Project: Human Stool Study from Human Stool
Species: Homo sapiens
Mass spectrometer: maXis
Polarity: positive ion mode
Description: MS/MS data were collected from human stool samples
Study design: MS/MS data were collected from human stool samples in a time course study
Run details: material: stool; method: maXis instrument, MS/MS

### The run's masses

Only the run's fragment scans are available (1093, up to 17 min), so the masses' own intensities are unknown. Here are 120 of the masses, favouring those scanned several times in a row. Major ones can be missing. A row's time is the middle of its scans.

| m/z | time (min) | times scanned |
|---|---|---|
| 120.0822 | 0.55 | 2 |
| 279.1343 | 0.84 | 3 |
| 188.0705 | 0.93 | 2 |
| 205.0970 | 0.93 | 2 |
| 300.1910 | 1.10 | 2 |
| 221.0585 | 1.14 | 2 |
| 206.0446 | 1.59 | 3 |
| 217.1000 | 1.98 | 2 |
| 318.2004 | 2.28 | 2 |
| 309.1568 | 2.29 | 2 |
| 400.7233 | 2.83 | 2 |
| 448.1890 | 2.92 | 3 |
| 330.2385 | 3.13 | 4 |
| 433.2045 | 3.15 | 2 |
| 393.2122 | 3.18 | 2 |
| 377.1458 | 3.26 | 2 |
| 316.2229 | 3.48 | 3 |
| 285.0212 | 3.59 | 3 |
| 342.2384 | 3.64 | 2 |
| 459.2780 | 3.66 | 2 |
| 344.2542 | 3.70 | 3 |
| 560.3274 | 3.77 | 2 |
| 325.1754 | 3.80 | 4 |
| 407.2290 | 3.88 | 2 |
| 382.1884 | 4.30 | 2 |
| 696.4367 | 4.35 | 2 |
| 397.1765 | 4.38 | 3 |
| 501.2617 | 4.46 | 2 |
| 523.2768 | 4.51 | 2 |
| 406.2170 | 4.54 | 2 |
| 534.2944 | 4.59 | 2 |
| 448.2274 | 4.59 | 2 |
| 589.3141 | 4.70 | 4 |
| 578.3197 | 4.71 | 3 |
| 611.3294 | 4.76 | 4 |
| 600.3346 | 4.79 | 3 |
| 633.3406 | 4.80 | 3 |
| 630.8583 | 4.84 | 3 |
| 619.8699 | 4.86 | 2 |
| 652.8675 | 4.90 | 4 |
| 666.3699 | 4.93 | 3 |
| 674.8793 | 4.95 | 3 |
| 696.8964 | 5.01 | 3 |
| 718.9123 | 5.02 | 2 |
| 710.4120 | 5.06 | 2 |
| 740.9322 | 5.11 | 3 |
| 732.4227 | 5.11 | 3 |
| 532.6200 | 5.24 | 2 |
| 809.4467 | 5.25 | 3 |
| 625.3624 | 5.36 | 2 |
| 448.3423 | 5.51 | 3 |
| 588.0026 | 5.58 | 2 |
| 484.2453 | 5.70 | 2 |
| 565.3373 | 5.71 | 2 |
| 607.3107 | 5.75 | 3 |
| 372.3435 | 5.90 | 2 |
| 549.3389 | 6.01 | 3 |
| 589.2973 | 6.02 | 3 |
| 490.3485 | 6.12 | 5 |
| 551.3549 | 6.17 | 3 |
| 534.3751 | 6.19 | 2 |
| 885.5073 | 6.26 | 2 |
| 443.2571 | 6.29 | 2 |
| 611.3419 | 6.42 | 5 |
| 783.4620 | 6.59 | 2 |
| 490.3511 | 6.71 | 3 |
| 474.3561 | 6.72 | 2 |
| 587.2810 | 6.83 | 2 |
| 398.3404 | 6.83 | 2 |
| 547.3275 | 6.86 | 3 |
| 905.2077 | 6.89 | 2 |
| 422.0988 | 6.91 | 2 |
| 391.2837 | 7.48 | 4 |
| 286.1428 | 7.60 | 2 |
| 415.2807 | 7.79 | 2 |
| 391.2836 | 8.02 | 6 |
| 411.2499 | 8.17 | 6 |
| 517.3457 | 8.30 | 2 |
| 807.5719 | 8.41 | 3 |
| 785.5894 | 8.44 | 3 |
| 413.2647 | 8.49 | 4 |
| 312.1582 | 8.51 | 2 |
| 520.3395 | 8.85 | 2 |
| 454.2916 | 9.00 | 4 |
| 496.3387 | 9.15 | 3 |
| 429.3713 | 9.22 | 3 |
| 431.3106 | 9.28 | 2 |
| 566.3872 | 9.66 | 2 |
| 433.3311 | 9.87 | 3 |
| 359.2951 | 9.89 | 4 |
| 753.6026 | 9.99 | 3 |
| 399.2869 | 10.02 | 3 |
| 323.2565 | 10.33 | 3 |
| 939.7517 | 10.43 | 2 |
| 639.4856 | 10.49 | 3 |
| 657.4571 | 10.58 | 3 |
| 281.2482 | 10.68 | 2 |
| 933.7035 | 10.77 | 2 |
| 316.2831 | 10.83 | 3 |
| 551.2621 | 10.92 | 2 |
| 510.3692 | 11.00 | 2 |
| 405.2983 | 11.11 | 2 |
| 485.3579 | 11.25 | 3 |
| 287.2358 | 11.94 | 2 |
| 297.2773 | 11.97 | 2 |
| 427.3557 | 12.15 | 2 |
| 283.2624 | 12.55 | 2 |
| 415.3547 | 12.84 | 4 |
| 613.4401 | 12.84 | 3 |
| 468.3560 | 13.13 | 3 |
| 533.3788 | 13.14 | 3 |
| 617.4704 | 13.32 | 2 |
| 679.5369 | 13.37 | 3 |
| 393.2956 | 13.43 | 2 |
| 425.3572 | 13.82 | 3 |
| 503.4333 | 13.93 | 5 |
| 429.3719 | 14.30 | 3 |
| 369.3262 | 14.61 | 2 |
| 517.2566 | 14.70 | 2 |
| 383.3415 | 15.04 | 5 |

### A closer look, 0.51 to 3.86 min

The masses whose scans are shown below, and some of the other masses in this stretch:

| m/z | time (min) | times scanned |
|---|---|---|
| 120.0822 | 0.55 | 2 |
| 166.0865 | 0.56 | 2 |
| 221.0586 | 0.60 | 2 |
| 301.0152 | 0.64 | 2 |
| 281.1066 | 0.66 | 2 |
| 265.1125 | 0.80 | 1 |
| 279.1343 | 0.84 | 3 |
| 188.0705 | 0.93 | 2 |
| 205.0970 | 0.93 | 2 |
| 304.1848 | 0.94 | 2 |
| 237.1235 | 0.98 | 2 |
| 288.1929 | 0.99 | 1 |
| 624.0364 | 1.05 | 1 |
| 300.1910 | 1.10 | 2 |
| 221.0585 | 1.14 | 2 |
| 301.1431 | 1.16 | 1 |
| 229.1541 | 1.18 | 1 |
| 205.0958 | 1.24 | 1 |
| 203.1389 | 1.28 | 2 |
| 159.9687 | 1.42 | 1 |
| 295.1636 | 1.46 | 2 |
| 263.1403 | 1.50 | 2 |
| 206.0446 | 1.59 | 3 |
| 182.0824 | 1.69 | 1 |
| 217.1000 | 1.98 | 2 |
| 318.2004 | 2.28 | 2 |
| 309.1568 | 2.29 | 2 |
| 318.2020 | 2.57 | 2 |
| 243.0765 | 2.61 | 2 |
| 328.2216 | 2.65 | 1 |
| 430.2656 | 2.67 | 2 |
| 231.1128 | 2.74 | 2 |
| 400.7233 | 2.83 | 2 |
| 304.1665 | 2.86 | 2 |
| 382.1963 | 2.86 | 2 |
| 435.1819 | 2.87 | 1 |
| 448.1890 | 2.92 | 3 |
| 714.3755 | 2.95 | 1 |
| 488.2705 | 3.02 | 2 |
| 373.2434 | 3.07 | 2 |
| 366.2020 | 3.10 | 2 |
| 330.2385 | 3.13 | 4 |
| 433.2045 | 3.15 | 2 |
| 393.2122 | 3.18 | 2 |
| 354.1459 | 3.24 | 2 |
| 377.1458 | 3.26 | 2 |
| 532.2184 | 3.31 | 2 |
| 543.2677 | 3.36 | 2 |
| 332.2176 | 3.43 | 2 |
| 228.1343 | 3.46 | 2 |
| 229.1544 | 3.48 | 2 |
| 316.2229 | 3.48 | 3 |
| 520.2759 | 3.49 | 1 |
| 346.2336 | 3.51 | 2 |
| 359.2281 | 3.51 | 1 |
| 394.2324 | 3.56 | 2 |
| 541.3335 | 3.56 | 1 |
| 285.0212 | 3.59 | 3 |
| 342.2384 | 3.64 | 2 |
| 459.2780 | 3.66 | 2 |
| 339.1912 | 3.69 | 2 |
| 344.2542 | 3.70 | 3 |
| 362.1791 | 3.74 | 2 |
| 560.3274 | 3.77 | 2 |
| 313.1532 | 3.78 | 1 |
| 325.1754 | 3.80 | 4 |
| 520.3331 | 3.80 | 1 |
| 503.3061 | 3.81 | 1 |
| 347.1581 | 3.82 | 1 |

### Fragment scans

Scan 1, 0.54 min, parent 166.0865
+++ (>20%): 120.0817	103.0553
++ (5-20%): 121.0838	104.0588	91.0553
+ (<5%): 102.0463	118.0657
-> Neutral formula C9H11NO2 ([M+H]+); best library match Phenylalanine, SMILES NC(Cc1ccccc1)C(=O)O. Class: Carboxylic acids and derivatives.
Peak assignments:
- 91.0553 C7H7+ benzyl/tropylium
- 103.0553 C8H7+ loss of CH5NO2
- 118.0657 C8H8N+ loss of CH4O2
- 120.0817 C8H10N+ phenylalanine immonium

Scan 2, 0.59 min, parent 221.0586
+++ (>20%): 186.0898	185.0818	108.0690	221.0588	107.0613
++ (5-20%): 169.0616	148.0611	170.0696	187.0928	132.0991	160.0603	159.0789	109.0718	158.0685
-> Ion C10H10ClN4+, likely [M+H]+ of C10H9ClN4; structure open.
Peak assignments:
- 107.0613 C6H7N2+ loss of C4H3ClN2
- 108.0690 C6H8N2+•
- 185.0818 C10H9N4+ loss of HCl
- 186.0898 C10H10N4+•
- 221.0588 precursor
Ranked candidates for C10H9ClN4 [M+H]+:
- 4-N-(6-chloropyridazin-3-yl)benzene-1,4-diamine, Nc1ccc(Nc2ccc(Cl)nn2)cc1: 28%
- 4-N-(5-chloropyrimidin-2-yl)benzene-1,4-diamine, Nc1ccc(Nc2ncc(Cl)cn2)cc1: 4%
- Nc1ccc(Nc2nccc(Cl)n2)cc1 (in silico): 3%
- other: 65%

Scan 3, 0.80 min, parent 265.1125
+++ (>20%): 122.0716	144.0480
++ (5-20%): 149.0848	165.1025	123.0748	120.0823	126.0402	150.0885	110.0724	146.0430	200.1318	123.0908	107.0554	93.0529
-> Ion formula C12H17N4OS+; adduct and structure open. Class: Diazines.
Peak assignments:
- 122.0716 C6H8N3+ loss of C6H9NOS
- 123.0908 C7H11N2+ loss of C5H6N2OS
- 144.0480 C6H10NOS+ loss of C6H7N3
- 149.0848 C4H13N4S+ loss of C8H4O
- 165.1025 C9H13N2O+ loss of C3H4N2S

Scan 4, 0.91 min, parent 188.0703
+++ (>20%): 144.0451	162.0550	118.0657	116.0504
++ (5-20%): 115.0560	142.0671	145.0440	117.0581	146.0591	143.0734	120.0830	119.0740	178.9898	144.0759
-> Ion formula C11H10NO2+; adduct and structure open. Class: Indoles and derivatives.
Peak assignments:
- 116.0504 C8H6N+ loss of C3H4O2
- 117.0581 C8H7N+•
- 118.0657 C8H8N+ loss of C3H2O2
- 143.0734 C10H9N+•
- 144.0451 C9H6NO+ loss of C2H4O
- 162.0550 C9H8NO2+ loss of C2H2

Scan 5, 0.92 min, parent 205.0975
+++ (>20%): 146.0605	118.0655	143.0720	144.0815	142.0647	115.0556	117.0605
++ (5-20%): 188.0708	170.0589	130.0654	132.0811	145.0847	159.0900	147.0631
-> [M+H]+ of C11H12N2O2. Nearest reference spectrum Tryptophan, NC(Cc1c[nH]c2ccccc12)C(=O)O; the fit is partial, so an isomer is as likely. Class: Organoheterocyclic compounds > Indoles and derivatives.
Peak assignments:
- 115.0556 C9H7+ loss of C2H6N2O2
- 118.0655 C8H8N+ loss of C3H5NO2
- 130.0654 C9H8N+ loss of C2H5NO2
- 132.0811 C9H10N+ loss of C2H3NO2
- 142.0647 C10H8N+ loss of CH5NO2
- 143.0720 C10H9N+•
- 144.0815 C10H10N+ loss of CH3NO2
- 146.0605 C9H8NO+ loss of C2H5NO
- 188.0708 C11H10NO2+ loss of NH3

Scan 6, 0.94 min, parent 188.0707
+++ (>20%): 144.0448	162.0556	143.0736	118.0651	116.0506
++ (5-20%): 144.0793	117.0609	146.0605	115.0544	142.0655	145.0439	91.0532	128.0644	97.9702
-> Elutes with scan 5, and together they fit one molecule, C11H12N2O2, as [M+H]+ there and [M+H-NH3]+ here. So this ion is probably C11H10NO2+.
Peak assignments:
- 91.0532 C7H7+ loss of C4H3NO2
- 115.0544 C9H7+ loss of C2H3NO2
- 116.0506 C8H6N+ loss of C3H4O2
- 118.0651 C8H8N+ loss of C3H2O2
- 142.0655 C10H8N+ loss of CH2O2
- 143.0736 C10H9N+•
- 144.0448 C9H6NO+ loss of C2H4O
- 146.0605 C9H8NO+ loss of C2H2O
- 162.0556 C9H8NO2+ loss of C2H2

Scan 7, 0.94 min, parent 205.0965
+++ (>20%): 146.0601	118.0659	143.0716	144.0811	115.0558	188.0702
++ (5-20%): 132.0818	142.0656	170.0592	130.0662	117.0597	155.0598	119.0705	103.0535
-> Putatively Tryptophan (C11H12N2O2, [M+H]+): NC(Cc1c[nH]c2ccccc12)C(=O)O.
Peak assignments:
- 118.0659 C8H8N+ (piece *c1c[nH]c2ccccc12)
- 130.0662 C9H8N+ indolylmethyl (quinolinium)
- 132.0818 C9H10N+ (piece *Cc1c[nH]c2ccccc12)
- 142.0656 C10H8N+ loss of CH5NO2
- 144.0811 C10H10N+ loss of CH3NO2
- 146.0601 C9H8NO+ loss of C2H5NO
- 170.0592 C11H8NO+ loss of H2O + NH3
- 188.0702 C11H10NO2+ loss of NH3

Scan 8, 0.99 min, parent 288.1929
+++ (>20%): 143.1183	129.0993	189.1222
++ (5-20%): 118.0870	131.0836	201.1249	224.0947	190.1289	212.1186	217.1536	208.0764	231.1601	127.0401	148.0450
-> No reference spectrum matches. No formula scored well. Small ions: 118.0870 C5H12NO2+.

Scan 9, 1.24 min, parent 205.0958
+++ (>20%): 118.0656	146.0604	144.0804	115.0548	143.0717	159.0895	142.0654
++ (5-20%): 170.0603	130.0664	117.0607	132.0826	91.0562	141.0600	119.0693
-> Tentative: Tryptophan (C11H12N2O2, [M+H]+), c1ccc2[nH]cc(CC(N)C(=O)O)c2c1, or a close isomer.
Peak assignments:
- 115.0548 C9H7+ loss of C2H6N2O2
- 118.0656 C8H8N+ loss of C3H5NO2
- 130.0664 C9H8N+ loss of C2H5NO2
- 142.0654 C10H8N+ loss of CH5NO2
- 144.0804 C10H10N+ loss of CH3NO2
- 146.0604 C9H8NO+ loss of C2H5NO
- 170.0603 C11H8NO+ loss of H2O + NH3

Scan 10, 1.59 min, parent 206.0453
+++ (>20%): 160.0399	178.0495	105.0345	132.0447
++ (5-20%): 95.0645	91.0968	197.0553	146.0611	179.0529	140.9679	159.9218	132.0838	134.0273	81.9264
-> Ion formula C10H8NO4+; adduct and structure open.
Peak assignments:
- 105.0345 C7H5O+ loss of C3H3NO3
- 132.0447 C8H6NO+ loss of C2H2O3
- 160.0399 C9H6NO2+ loss of CH2O2
- 178.0495 C9H8NO3+ loss of CO
Ranked candidates for C10H7NO4 [M+H]+:
- 6-hydroxykynurenic acid, O=C(O)c1cc(=O)c2cc(O)ccc2[nH]1: 10%
- xanthurenic acid, O=C(O)c1cc(O)c2cccc(O)c2n1: 5%
- other: 85%

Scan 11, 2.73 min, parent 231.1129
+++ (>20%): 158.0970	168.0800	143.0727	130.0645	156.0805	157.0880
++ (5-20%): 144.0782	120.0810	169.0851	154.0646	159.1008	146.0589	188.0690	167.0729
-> [M+H]+ of C13H14N2O2. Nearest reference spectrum Tetrahydroharman-3-carboxylic acid, CC1NC(C(=O)O)Cc2c1[nH]c1ccccc21; the fit is partial, so an isomer is as likely.
Peak assignments:
- 130.0645 C9H8N+ loss of C4H7NO2
- 143.0727 C10H9N+•
- 154.0646 C11H8N+ loss of C2H7NO2
- 156.0805 C11H10N+ loss of C2H5NO2
- 157.0880 C11H11N+•
- 158.0970 C11H12N+ loss of C2H3NO2
- 168.0800 C12H10N+ loss of CH5NO2

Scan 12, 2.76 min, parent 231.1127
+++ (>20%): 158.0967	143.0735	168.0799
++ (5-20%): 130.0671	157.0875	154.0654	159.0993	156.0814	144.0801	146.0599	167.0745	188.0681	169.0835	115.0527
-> C13H14N2O2, [M+H]+: Tetrahydroharman-3-carboxylic acid or an isomer (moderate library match). CC1NC(C(=O)O)Cc2c1[nH]c1ccccc21. Class: Alkaloids and derivatives > Harmala alkaloids.
Peak assignments:
- 143.0735 C10H9N+•
- 144.0801 C10H10N+ loss of C3H5NO2
- 146.0599 C9H8NO+ loss of C4H7NO
- 154.0654 C11H8N+ loss of C2H7NO2
- 156.0814 C11H10N+ loss of C2H5NO2
- 158.0967 C11H12N+ loss of C2H3NO2
- 168.0799 C12H10N+ loss of CH5NO2

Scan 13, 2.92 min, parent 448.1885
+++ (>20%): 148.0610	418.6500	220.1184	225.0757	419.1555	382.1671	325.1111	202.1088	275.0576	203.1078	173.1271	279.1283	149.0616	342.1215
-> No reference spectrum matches. No formula scored well.

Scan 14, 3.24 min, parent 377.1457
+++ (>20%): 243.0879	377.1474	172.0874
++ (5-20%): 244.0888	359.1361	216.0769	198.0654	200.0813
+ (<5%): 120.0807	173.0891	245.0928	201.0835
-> Level 3: C17H20N4O6 | [M+H]+ | Riboflavin or isomer | C(O)(C(O)CO)C(O)Cn1c2nc(=O)[nH]c(=O)c-2nc2cc(C)c(C)cc21.
Peak assignments:
- 172.0874 C10H10N3+
- 198.0654 C11H8N3O+ loss of C6H13NO5
- 200.0813 C11H10N3O+ loss of C6H11NO5
- 359.1361 C17H19N4O5+ loss of H2O
- 377.1474 precursor

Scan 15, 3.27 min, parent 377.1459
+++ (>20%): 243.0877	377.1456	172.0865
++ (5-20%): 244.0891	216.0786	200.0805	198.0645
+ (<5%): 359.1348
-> Level 3: C17H20N4O6 | [M+H]+ | Riboflavin or isomer | Cc1cc2nc3c(=O)[nH]c(=O)nc-3n(CC(O)C(O)C(O)CO)c2cc1C.
Peak assignments:
- 172.0865 C10H10N3+
- 359.1348 C17H19N4O5+ loss of H2O
- 377.1456 precursor

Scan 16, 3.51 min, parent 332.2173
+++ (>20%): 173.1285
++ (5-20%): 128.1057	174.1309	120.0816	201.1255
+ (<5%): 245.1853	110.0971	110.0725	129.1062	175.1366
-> Ion C15H30N3O5+, likely [M+H]+ of C15H29N3O5; structure open.
Peak assignments:
- 110.0971 C7H12N+
- 120.0816 C8H10N+
- 173.1285 C8H17N2O2+ loss of C7H13NO3
- 245.1853 C12H25N2O3+ loss of C3H5NO2

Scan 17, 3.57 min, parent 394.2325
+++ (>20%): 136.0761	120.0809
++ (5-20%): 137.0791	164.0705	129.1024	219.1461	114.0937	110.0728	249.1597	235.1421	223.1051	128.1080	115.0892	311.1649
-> Ion C20H32N3O5+, likely [M+H]+ of C20H31N3O5; structure open.
Peak assignments:
- 120.0809 C8H10N+
- 128.1080 C7H14NO+
- 129.1024 C6H13N2O+
- 136.0761 C8H10NO+
- 164.0705 C9H10NO2+
- 249.1597 C14H21N2O2+ loss of C6H11NO3
Ranked candidates for C20H31N3O5 [M+H]+:
- Tyr-Leu-Val, CC(C)CC(NC(=O)C(N)Cc1ccc(O)cc1)C(=O)NC(C(=O)O)C(C)C: 6%
- Tyr-Val-Leu, CC(C)CC(NC(=O)C(NC(=O)C(N)Cc1ccc(O)cc1)C(C)C)C(=O)O: 5%
- other: 89%

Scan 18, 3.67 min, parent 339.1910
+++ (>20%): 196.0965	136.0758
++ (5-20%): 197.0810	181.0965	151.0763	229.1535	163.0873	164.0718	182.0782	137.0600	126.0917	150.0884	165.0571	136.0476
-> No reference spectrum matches. Ranked ion formulas (unconfirmed): C17H27N2O5+, score 0.40.

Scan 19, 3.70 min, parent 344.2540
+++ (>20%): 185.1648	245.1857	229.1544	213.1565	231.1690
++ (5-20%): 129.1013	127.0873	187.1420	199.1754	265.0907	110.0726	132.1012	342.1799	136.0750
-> Best ion formula, uncertain: C17H34N3O4+.
Peak assignments:
- 127.0873 C6H11N2O+
- 129.1013 C6H13N2O+
- 132.1012 C6H14NO2+
- 136.0750 C8H10NO+
- 185.1648 C10H21N2O+ loss of C7H13NO3
- 229.1544 C11H21N2O3+ loss of C6H13NO
- 231.1690 C11H23N2O3+ loss of C6H11NO
- 245.1857 C12H25N2O3+ loss of C5H9NO

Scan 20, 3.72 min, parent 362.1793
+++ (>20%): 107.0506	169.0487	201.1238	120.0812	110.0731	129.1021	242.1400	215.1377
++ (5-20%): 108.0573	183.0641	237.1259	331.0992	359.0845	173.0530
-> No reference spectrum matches. No formula scored well. Small ions: 120.0812 C8H10N+.

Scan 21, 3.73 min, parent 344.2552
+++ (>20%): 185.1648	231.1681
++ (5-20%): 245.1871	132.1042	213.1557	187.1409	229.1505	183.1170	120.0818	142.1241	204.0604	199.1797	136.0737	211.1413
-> Best ion formula, uncertain: C17H34N3O4+.
Peak assignments:
- 120.0818 C8H10N+
- 142.1241 C8H16NO+
- 183.1170 C14H15+
- 185.1648 C10H21N2O+ loss of C7H13NO3
- 199.1797 C11H23N2O+ loss of C6H11NO3
- 245.1871 C12H25N2O3+ loss of C5H9NO
Ranked candidates for C17H33N3O4 [M+H]+:
- Val-Ile-Ile, CCC(C)C(NC(=O)C(NC(=O)C(N)C(C)C)C(C)CC)C(=O)O: 15%
- Val-Ile-Leu, CCC(C)C(NC(=O)C(N)C(C)C)C(=O)NC(CC(C)C)C(=O)O: 7%
- Ile-Val-Leu, CCC(C)C(N)C(=O)NC(C(=O)NC(CC(C)C)C(=O)O)C(C)C: 5%
- Val-Leu-Ile, CCC(C)C(NC(=O)C(CC(C)C)NC(=O)C(N)C(C)C)C(=O)O: 4%
- Leu-Val-Ile, CCC(C)C(NC(=O)C(NC(=O)C(N)CC(C)C)C(C)C)C(=O)O: 3%
- other: 66%

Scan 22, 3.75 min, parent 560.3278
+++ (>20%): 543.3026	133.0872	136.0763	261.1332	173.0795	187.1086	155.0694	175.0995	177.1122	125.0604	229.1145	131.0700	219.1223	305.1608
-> Best ion formula, uncertain: C24H50NO13+. A better scan would help confirm this.
Peak assignments:
- 125.0604 C7H9O2+
- 131.0700 C6H11O3+
- 133.0872 C6H13O3+
- 155.0694 C8H11O3+
- 175.0995 C11H13NO+•
- 177.1122 C8H17O4+
- 219.1223 C10H19O5+
- 261.1332 C12H21O6+
- 305.1608 C14H25O7+
- 543.3026 C24H47O13+ loss of NH3

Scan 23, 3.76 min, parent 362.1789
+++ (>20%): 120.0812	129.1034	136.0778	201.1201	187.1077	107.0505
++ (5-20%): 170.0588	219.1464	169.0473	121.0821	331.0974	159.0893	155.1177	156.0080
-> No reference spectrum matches. No formula scored well. Small ions: 129.1034 C6H13N2O+, 120.0812 C8H10N+.

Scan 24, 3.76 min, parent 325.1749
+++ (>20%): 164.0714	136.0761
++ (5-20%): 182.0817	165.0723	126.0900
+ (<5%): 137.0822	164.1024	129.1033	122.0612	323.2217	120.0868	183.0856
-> Best ion formula, uncertain: C16H25N2O5+. The call may need more than this one scan.
Peak assignments:
- 136.0761 C8H10NO+ loss of C8H15NO4
- 164.0714 C9H10NO2+ loss of C7H15NO3
- 182.0817 C9H12NO3+ loss of C7H13NO2

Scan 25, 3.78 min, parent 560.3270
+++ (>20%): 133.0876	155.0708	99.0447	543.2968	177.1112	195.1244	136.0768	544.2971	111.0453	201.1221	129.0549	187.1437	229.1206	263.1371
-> Best ion formula, uncertain: C24H50NO13+. A better scan would help confirm this.
Peak assignments:
- 99.0447 C5H7O2+
- 111.0453 C6H7O2+
- 129.0549 C6H9O3+
- 155.0708 C8H11O3+
- 177.1112 C8H17O4+
- 195.1244 C8H19O5+
- 544.2971 C23H46NO13+ loss of CH4

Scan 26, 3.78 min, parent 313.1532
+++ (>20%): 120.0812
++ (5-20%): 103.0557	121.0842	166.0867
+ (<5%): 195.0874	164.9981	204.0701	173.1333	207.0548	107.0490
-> Ion C18H21N2O3+, likely [M+H]+ of C18H20N2O3; structure open. Class: Carboxylic acids and derivatives. A better scan would help confirm this.
Peak assignments:
- 120.0812 C8H10N+ loss of C10H11NO3
- 166.0867 C9H12NO2+ loss of C9H9NO
Ranked candidates for C18H20N2O3 [M+H]+:
- Phe-Phe, NC(Cc1ccccc1)C(=O)NC(Cc1ccccc1)C(=O)O: 40%
- Cc1ccc(NC(=O)NC(Cc2ccccc2)C(=O)O)cc1C: 11%
- other: 49%

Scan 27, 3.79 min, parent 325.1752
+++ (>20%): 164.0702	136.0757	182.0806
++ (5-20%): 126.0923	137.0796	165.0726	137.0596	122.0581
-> Best ion formula, uncertain: C16H25N2O5+. The call may need more than this one scan.
Peak assignments:
- 126.0923 C7H12NO+ loss of C9H13NO4
- 136.0757 C8H10NO+ loss of C8H15NO4
- 137.0596 C8H9O2+ loss of C8H16N2O3
- 164.0702 C9H10NO2+ loss of C7H15NO3
- 182.0806 C9H12NO3+ loss of C7H13NO2

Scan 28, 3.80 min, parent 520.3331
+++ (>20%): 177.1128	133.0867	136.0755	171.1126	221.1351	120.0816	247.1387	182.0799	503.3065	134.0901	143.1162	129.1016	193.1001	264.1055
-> Best ion formula, uncertain: C22H50NO12+. A better scan would help confirm this.
Peak assignments:
- 133.0867 C6H13O3+
- 177.1128 C8H17O4+
- 193.1001 C15H13+
- 503.3065 C22H47O12+ loss of NH3

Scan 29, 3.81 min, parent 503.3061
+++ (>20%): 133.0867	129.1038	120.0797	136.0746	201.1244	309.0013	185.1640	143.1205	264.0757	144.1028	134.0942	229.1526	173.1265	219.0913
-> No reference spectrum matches. No formula scored well. Small ions: 144.1028 C7H14NO2+, 133.0867 C6H13O3+.

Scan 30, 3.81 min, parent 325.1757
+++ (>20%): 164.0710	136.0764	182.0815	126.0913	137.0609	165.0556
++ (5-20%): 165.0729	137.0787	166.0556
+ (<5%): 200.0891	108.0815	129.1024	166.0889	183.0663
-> Best ion formula, uncertain: C16H25N2O5+. The call may need more than this one scan.
Peak assignments:
- 108.0815 C7H10N+
- 126.0913 C7H12NO+ loss of C9H13NO4
- 129.1024 C6H13N2O+ loss of C10H12O4
- 136.0764 C8H10NO+ loss of C8H15NO4
- 137.0609 C8H9O2+ loss of C8H16N2O3
- 164.0710 C9H10NO2+ loss of C7H15NO3
- 165.0556 C9H9O3+ loss of C7H16N2O2
- 182.0815 C9H12NO3+ loss of C7H13NO2

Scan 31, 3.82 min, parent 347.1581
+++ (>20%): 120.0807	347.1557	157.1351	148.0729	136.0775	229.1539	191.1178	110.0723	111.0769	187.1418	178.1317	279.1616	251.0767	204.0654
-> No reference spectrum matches. No formula scored well. Small ions: 120.0807 C8H10N+.

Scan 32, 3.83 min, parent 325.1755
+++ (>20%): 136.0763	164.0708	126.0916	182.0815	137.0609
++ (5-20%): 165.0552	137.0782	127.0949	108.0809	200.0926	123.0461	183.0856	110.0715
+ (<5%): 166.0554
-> Best ion formula, uncertain: C16H25N2O5+. The call may need more than this one scan.
Peak assignments:
- 108.0809 C7H10N+
- 126.0916 C7H12NO+ loss of C9H13NO4
- 136.0763 C8H10NO+ loss of C8H15NO4
- 137.0609 C8H9O2+ loss of C8H16N2O3
- 164.0708 C9H10NO2+ loss of C7H15NO3
- 165.0552 C9H9O3+ loss of C7H16N2O2
- 182.0815 C9H12NO3+ loss of C7H13NO2
- 200.0926 C9H14NO4+ loss of C7H11NO

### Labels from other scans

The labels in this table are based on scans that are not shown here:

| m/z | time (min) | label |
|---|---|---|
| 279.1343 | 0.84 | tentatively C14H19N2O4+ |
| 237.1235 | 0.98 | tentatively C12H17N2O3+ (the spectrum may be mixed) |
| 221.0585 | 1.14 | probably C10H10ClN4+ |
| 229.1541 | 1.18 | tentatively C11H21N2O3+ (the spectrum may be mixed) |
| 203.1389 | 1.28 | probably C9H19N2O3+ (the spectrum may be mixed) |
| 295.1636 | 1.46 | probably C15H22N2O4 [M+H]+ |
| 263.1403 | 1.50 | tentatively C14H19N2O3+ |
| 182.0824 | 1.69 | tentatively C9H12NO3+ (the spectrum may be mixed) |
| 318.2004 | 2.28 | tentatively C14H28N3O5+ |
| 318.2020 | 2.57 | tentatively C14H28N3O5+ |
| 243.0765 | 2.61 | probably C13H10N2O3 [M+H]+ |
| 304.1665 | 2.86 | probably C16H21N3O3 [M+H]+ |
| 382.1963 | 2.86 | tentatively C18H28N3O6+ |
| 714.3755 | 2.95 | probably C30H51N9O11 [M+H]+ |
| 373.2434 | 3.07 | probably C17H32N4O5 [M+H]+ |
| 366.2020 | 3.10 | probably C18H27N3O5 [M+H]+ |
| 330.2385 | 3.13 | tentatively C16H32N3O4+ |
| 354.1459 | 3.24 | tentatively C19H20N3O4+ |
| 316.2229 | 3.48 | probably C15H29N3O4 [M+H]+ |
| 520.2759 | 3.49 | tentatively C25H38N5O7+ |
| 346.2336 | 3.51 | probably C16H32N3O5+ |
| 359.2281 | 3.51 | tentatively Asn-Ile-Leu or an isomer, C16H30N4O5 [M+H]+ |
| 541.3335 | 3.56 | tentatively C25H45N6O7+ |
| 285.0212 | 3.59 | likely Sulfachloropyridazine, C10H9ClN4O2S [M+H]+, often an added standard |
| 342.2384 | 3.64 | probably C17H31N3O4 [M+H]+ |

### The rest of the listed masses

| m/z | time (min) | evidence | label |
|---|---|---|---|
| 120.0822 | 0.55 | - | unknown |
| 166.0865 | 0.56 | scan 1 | putatively Phenylalanine, C9H11NO2 [M+H]+ |
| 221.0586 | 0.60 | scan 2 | probably C10H9ClN4 [M+H]+ |
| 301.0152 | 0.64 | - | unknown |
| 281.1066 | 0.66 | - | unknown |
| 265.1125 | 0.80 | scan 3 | C12H17N4OS+ |
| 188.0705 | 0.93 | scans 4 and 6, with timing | probably [M+H-NH3]+ of the molecule that gives 205.0970 (putatively Tryptophan) |
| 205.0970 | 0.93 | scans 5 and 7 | putatively Tryptophan, C11H12N2O2 [M+H]+ |
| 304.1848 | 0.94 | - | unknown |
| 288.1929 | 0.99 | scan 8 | unknown |
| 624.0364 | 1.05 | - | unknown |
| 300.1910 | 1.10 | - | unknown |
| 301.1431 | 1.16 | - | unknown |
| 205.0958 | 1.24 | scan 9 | tentatively Tryptophan or an isomer, C11H12N2O2 [M+H]+ |
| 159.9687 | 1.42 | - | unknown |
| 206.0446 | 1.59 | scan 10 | C10H8NO4+ |
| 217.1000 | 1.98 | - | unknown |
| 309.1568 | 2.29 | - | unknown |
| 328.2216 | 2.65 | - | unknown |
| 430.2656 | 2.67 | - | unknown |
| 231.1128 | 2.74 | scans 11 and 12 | tentatively Tetrahydroharman-3-carboxylic acid or an isomer, C13H14N2O2 [M+H]+ |
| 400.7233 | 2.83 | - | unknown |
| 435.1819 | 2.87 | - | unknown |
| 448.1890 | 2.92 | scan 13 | unknown |
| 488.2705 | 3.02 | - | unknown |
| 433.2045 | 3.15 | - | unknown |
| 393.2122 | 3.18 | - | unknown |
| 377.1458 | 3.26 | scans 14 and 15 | tentatively Riboflavin or an isomer, C17H20N4O6 [M+H]+ |
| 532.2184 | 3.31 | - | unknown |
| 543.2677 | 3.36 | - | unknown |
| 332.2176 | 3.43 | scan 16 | probably C15H29N3O5 [M+H]+ |
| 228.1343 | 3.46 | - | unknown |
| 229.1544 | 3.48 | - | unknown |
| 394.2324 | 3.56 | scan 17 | probably C20H31N3O5 [M+H]+ |
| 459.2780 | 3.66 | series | likely an ethoxylated polymer, in a series 44.026 Da apart in neutral mass |
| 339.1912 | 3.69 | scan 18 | unknown |
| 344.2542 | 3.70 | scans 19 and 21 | tentatively C17H34N3O4+ |
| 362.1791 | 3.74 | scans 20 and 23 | unknown |
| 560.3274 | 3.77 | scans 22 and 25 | tentatively C24H50NO13+, in a PEG-type series, so probably a contaminant |
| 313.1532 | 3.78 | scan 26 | probably C18H20N2O3 [M+H]+ |
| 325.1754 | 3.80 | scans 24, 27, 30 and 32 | tentatively C16H25N2O5+ |
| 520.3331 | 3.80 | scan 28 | tentatively C22H50NO12+, in a PEG-type series, so probably a contaminant |
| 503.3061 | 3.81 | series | likely an ethoxylated polymer, in a series 44.026 Da apart in neutral mass |
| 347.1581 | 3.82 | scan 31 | unknown |

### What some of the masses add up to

- At 0.93 min, 2 masses probably come from one molecule, putatively Tryptophan (C11H12N2O2): 205.0970 [M+H]+ and 188.0705 [M+H-NH3]+.